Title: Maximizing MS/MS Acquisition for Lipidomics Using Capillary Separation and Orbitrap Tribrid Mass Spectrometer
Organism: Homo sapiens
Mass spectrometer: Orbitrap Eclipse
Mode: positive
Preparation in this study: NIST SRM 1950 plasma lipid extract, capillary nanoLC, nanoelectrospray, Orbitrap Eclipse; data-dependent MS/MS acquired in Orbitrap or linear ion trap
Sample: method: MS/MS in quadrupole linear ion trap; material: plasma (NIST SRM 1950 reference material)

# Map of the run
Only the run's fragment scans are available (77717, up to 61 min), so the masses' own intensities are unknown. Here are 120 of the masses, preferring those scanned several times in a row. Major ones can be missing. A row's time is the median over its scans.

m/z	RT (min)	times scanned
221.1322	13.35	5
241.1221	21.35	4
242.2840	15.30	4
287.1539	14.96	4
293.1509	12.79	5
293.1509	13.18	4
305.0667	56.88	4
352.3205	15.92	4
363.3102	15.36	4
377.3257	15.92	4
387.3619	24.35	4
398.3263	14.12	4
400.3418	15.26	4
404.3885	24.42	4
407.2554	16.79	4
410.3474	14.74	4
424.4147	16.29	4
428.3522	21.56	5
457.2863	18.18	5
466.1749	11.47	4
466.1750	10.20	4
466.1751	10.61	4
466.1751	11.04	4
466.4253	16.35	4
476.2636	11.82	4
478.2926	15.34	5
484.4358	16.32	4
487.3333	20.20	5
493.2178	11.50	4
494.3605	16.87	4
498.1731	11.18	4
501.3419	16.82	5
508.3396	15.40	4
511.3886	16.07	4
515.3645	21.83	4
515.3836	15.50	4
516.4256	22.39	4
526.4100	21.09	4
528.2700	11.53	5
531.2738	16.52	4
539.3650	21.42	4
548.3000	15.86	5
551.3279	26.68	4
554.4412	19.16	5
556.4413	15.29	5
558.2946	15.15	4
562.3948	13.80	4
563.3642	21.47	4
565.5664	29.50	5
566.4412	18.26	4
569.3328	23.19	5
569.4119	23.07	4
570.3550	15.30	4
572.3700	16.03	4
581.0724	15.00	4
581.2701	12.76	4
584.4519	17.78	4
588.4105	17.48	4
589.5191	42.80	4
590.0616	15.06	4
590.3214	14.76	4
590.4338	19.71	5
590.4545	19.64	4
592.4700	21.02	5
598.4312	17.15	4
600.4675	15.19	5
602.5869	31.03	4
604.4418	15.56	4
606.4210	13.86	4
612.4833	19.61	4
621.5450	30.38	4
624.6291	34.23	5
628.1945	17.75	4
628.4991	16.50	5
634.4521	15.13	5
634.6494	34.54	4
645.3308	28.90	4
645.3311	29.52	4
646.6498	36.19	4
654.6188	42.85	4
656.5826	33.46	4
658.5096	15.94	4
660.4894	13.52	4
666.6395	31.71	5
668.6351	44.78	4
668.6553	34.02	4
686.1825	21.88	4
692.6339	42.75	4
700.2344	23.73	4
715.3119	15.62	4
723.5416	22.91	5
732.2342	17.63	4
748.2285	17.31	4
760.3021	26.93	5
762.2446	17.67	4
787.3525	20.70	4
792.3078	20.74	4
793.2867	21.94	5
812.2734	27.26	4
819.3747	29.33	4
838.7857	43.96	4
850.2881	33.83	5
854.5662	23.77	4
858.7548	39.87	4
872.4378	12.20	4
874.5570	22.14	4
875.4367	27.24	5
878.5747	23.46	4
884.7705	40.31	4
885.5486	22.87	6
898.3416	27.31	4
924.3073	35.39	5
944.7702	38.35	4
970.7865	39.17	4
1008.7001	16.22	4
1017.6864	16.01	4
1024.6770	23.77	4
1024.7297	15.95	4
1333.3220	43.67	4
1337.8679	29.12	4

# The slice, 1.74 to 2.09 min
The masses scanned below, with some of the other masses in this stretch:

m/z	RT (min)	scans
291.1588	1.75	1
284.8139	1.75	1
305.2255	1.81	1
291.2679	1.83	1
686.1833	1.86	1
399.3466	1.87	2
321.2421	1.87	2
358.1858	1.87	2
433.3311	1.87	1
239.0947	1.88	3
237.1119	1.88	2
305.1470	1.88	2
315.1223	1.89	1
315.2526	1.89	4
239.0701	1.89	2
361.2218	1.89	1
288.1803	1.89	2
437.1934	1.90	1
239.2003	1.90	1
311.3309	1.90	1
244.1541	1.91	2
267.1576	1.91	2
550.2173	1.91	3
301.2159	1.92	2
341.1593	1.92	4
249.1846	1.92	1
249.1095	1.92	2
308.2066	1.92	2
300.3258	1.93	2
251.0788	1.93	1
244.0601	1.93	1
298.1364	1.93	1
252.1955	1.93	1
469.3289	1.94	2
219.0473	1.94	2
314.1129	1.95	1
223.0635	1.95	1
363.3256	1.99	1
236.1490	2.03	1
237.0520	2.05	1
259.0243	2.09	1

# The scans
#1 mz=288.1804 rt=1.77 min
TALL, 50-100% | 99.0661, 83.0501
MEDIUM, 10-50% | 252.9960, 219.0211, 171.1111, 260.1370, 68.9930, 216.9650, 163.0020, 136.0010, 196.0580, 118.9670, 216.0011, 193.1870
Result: No formula scored well. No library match.

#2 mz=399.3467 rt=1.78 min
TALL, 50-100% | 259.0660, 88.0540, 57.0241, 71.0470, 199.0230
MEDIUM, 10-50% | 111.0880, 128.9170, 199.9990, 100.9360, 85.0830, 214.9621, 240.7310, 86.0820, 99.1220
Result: Ion formula probably C24H47O4+. Much of the strong signal is not assigned to this ion.

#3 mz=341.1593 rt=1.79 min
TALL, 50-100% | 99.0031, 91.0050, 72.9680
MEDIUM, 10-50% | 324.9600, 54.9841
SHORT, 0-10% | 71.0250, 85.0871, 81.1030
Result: Ion formula probably C17H25O7+. This ion alone may not settle the call. Much of the strong signal is not assigned to this ion.

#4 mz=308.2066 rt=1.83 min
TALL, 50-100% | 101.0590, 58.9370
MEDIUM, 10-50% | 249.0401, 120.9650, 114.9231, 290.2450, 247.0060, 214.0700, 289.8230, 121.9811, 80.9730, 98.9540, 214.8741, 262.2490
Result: Ion formula probably C14H30NO6+.

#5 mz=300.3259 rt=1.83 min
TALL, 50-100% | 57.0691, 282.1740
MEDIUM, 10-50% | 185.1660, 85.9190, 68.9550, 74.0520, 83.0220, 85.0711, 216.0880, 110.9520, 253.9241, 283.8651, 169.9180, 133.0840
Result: Ion formula probably C19H42NO+. Much of the strong signal is not assigned to this ion.

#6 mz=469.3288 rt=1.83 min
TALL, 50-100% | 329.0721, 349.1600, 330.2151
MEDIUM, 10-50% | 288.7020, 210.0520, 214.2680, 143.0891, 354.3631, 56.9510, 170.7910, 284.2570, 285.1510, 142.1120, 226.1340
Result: Ion formula probably C28H46NaO4+. This ion alone may not settle the call.

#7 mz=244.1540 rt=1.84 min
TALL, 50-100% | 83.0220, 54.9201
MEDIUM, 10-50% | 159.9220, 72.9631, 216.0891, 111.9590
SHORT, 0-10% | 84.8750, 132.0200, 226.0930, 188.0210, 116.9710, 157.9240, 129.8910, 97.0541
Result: The ion is C12H22NO4+. A better scan would help confirm this. Much of the strong signal is not assigned to this ion.

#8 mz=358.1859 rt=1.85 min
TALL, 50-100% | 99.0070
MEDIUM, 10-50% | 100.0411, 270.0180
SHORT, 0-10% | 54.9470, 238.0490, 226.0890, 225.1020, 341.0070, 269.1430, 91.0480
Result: Ion formula probably C17H28NO7+.
Peak assignments:
- 99.0070: C4H3O3+

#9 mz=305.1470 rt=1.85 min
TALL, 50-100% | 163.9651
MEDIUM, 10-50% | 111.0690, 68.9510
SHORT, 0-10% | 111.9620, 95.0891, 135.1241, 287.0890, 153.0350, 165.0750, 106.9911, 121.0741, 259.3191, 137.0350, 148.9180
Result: Ion formula probably C14H22N2NaO4+. This ion alone may not settle the call. Much of the strong signal is not assigned to this ion.

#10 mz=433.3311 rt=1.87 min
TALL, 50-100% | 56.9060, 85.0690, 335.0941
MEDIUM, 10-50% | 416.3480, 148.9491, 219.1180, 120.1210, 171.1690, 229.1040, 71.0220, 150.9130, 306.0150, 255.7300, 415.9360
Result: Ion formula probably C27H45O4+. Much of the strong signal is not assigned to this ion.

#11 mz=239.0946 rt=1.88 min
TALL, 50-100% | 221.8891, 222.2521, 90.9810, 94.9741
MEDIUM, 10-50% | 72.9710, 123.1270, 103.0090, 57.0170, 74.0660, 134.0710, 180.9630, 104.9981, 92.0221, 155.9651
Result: No formula scored well. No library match.

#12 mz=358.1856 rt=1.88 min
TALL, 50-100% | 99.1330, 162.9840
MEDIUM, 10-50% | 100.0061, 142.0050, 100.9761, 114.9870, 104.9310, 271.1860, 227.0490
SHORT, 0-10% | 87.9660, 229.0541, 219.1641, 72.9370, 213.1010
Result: Ion formula probably C17H28NO7+. A better scan would help confirm this. Much of the strong signal is not assigned to this ion.

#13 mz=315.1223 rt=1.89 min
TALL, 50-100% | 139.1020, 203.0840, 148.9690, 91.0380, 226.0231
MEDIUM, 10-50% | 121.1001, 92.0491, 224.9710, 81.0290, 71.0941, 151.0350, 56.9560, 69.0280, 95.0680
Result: No formula scored well. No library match.

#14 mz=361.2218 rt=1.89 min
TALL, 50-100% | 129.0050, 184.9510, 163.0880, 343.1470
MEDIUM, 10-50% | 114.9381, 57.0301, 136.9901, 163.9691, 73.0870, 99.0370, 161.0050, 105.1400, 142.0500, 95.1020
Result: No formula scored well. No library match.

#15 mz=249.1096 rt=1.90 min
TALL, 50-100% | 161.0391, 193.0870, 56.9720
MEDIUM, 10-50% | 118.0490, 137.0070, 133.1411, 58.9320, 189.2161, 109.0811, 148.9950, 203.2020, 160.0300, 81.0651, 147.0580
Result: Ion formula probably C12H18NaO4+. This ion alone may not settle the call. Much of the strong signal is not assigned to this ion.

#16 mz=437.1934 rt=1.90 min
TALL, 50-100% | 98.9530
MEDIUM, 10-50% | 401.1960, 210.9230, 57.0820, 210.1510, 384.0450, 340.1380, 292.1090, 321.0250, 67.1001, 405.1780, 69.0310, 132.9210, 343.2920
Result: Ion formula probably C24H30NaO6+.

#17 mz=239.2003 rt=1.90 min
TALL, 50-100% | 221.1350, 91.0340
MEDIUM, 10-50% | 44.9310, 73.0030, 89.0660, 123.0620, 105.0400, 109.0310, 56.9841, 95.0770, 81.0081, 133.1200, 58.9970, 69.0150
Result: No formula scored well. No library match.

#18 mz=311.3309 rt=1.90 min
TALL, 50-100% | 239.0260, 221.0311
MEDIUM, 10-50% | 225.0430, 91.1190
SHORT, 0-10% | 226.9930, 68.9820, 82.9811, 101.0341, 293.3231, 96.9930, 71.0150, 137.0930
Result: Reads as siloxane background ion. A better scan would help confirm this.

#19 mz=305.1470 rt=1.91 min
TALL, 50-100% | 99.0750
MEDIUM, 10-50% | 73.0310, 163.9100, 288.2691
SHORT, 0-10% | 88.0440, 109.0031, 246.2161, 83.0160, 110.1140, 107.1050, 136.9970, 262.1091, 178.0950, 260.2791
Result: Ion formula probably C14H22N2NaO4+. This ion alone may not settle the call.

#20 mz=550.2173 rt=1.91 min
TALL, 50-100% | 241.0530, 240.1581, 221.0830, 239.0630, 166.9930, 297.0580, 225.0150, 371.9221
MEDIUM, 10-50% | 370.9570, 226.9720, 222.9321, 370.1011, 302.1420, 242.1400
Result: No formula scored well. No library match.

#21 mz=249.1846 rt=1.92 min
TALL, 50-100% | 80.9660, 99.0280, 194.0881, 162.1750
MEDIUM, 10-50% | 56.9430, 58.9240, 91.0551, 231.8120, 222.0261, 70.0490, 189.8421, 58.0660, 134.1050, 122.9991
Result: No formula scored well. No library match.

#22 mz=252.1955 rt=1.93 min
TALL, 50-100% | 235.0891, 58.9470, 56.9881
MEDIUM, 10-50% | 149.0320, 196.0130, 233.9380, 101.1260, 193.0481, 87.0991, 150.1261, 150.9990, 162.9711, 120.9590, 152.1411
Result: Ion formula probably C15H26NO2+. Much of the strong signal is not assigned to this ion.

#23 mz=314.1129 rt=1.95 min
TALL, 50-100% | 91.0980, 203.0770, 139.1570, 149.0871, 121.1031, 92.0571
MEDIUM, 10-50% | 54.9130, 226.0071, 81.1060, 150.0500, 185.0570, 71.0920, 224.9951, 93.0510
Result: No formula scored well. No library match.

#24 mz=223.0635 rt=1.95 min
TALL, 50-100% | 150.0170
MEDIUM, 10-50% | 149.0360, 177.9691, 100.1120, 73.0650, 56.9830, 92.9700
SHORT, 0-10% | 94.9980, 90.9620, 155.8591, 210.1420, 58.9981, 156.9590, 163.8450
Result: No formula scored well. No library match.

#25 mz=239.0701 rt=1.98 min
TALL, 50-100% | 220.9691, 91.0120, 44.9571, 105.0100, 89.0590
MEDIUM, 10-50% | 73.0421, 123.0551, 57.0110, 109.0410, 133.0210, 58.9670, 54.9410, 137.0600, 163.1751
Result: No formula scored well. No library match.

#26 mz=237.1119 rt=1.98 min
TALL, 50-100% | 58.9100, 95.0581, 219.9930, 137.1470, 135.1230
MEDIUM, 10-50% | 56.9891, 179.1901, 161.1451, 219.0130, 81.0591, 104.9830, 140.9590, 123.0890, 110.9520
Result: No formula scored well. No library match.

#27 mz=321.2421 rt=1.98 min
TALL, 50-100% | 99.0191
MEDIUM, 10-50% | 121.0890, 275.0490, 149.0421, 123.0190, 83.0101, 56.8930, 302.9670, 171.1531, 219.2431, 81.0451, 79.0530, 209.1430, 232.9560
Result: No formula scored well. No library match.

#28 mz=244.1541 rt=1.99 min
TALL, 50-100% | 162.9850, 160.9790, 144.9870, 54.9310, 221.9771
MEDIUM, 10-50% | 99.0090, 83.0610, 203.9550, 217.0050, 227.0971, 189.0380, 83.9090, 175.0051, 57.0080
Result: The ion is C12H22NO4+. A better scan would help confirm this. Much of the strong signal is not assigned to this ion.

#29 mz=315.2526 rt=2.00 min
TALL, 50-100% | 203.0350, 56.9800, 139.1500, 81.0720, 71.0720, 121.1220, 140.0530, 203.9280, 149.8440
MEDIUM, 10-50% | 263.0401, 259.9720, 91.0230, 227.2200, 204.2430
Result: No formula scored well. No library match.

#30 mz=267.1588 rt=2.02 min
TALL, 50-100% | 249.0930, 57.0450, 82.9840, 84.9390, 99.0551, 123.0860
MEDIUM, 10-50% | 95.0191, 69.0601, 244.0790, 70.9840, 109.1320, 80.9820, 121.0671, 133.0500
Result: Ion formula probably C15H23O4+. Much of the strong signal is not assigned to this ion.

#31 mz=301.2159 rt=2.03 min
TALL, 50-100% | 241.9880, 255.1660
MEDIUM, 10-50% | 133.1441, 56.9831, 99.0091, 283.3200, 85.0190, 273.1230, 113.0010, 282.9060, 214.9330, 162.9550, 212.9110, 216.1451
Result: No formula scored well. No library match.

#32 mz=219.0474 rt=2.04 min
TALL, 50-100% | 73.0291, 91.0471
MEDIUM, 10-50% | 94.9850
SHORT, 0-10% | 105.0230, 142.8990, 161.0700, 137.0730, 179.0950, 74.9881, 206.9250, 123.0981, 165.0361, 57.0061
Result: Ion formula probably C12H11O2S+. This ion alone may not settle the call. Much of the strong signal is not assigned to this ion.

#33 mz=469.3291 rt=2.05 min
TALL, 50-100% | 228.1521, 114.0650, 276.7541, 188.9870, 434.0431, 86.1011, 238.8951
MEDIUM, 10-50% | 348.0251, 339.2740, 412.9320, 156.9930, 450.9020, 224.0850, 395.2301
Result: Ion formula probably C28H46NaO4+. This ion alone may not settle the call. Much of the strong signal is not assigned to this ion.

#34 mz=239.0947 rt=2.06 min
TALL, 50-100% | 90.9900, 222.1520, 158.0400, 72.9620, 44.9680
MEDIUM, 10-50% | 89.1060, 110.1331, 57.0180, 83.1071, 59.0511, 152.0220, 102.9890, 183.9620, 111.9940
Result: No formula scored well. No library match.

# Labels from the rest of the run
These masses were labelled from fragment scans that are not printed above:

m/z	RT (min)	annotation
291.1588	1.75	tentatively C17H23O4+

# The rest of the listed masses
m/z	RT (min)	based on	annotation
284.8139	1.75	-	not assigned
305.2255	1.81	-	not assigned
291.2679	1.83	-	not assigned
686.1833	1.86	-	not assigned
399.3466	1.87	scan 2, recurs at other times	tentatively C24H47O4+ (the spectrum may be mixed) (perhaps background, or a peak's tail)
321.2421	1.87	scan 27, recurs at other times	not assigned (perhaps background, or a peak's tail)
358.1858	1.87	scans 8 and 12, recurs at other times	tentatively C17H28NO7+ (perhaps background, or a peak's tail)
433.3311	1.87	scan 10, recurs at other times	tentatively C27H45O4+ (the spectrum may be mixed) (perhaps background, or a peak's tail)
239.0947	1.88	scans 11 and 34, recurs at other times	not assigned (perhaps background, or a peak's tail)
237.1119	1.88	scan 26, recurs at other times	not assigned (perhaps background, or a peak's tail)
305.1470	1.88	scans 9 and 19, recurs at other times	tentatively C14H22N2NaO4+ (the spectrum may be mixed) (perhaps background, or a peak's tail)
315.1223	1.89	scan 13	not assigned
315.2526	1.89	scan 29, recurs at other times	not assigned (perhaps background, or a peak's tail)
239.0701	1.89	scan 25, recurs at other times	not assigned (perhaps background, or a peak's tail)
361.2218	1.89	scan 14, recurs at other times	not assigned (perhaps background, or a peak's tail)
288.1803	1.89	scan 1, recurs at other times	not assigned (perhaps background, or a peak's tail)
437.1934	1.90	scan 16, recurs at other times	tentatively C24H30NaO6+ (perhaps background, or a peak's tail)
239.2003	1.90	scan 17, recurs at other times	not assigned (perhaps background, or a peak's tail)
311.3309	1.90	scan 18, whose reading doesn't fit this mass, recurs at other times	not assigned (perhaps background, or a peak's tail)
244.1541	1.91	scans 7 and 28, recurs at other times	probably C12H22NO4+ (the spectrum may be mixed) (perhaps background, or a peak's tail)
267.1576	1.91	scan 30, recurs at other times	tentatively C15H23O4+ (the spectrum may be mixed) (perhaps background, or a peak's tail)
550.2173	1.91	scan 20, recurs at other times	not assigned (perhaps background, or a peak's tail)
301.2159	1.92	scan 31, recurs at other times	not assigned (perhaps background, or a peak's tail)
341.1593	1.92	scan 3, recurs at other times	tentatively C17H25O7+ (the spectrum may be mixed) (perhaps background, or a peak's tail)
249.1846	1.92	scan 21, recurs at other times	not assigned (perhaps background, or a peak's tail)
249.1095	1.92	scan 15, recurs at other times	tentatively C12H18NaO4+ (the spectrum may be mixed) (perhaps background, or a peak's tail)
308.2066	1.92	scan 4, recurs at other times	tentatively C14H30NO6+ (perhaps background, or a peak's tail)
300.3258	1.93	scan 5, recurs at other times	tentatively C19H42NO+ (the spectrum may be mixed) (perhaps background, or a peak's tail)
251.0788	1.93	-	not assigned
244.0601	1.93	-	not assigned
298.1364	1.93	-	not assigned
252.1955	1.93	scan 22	tentatively C15H26NO2+ (the spectrum may be mixed)
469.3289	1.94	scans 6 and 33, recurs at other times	tentatively C28H46NaO4+ (perhaps background, or a peak's tail)
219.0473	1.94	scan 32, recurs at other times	tentatively C12H11O2S+ (the spectrum may be mixed) (perhaps background, or a peak's tail)
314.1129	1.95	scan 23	not assigned
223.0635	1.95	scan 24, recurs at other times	not assigned (perhaps background, or a peak's tail)
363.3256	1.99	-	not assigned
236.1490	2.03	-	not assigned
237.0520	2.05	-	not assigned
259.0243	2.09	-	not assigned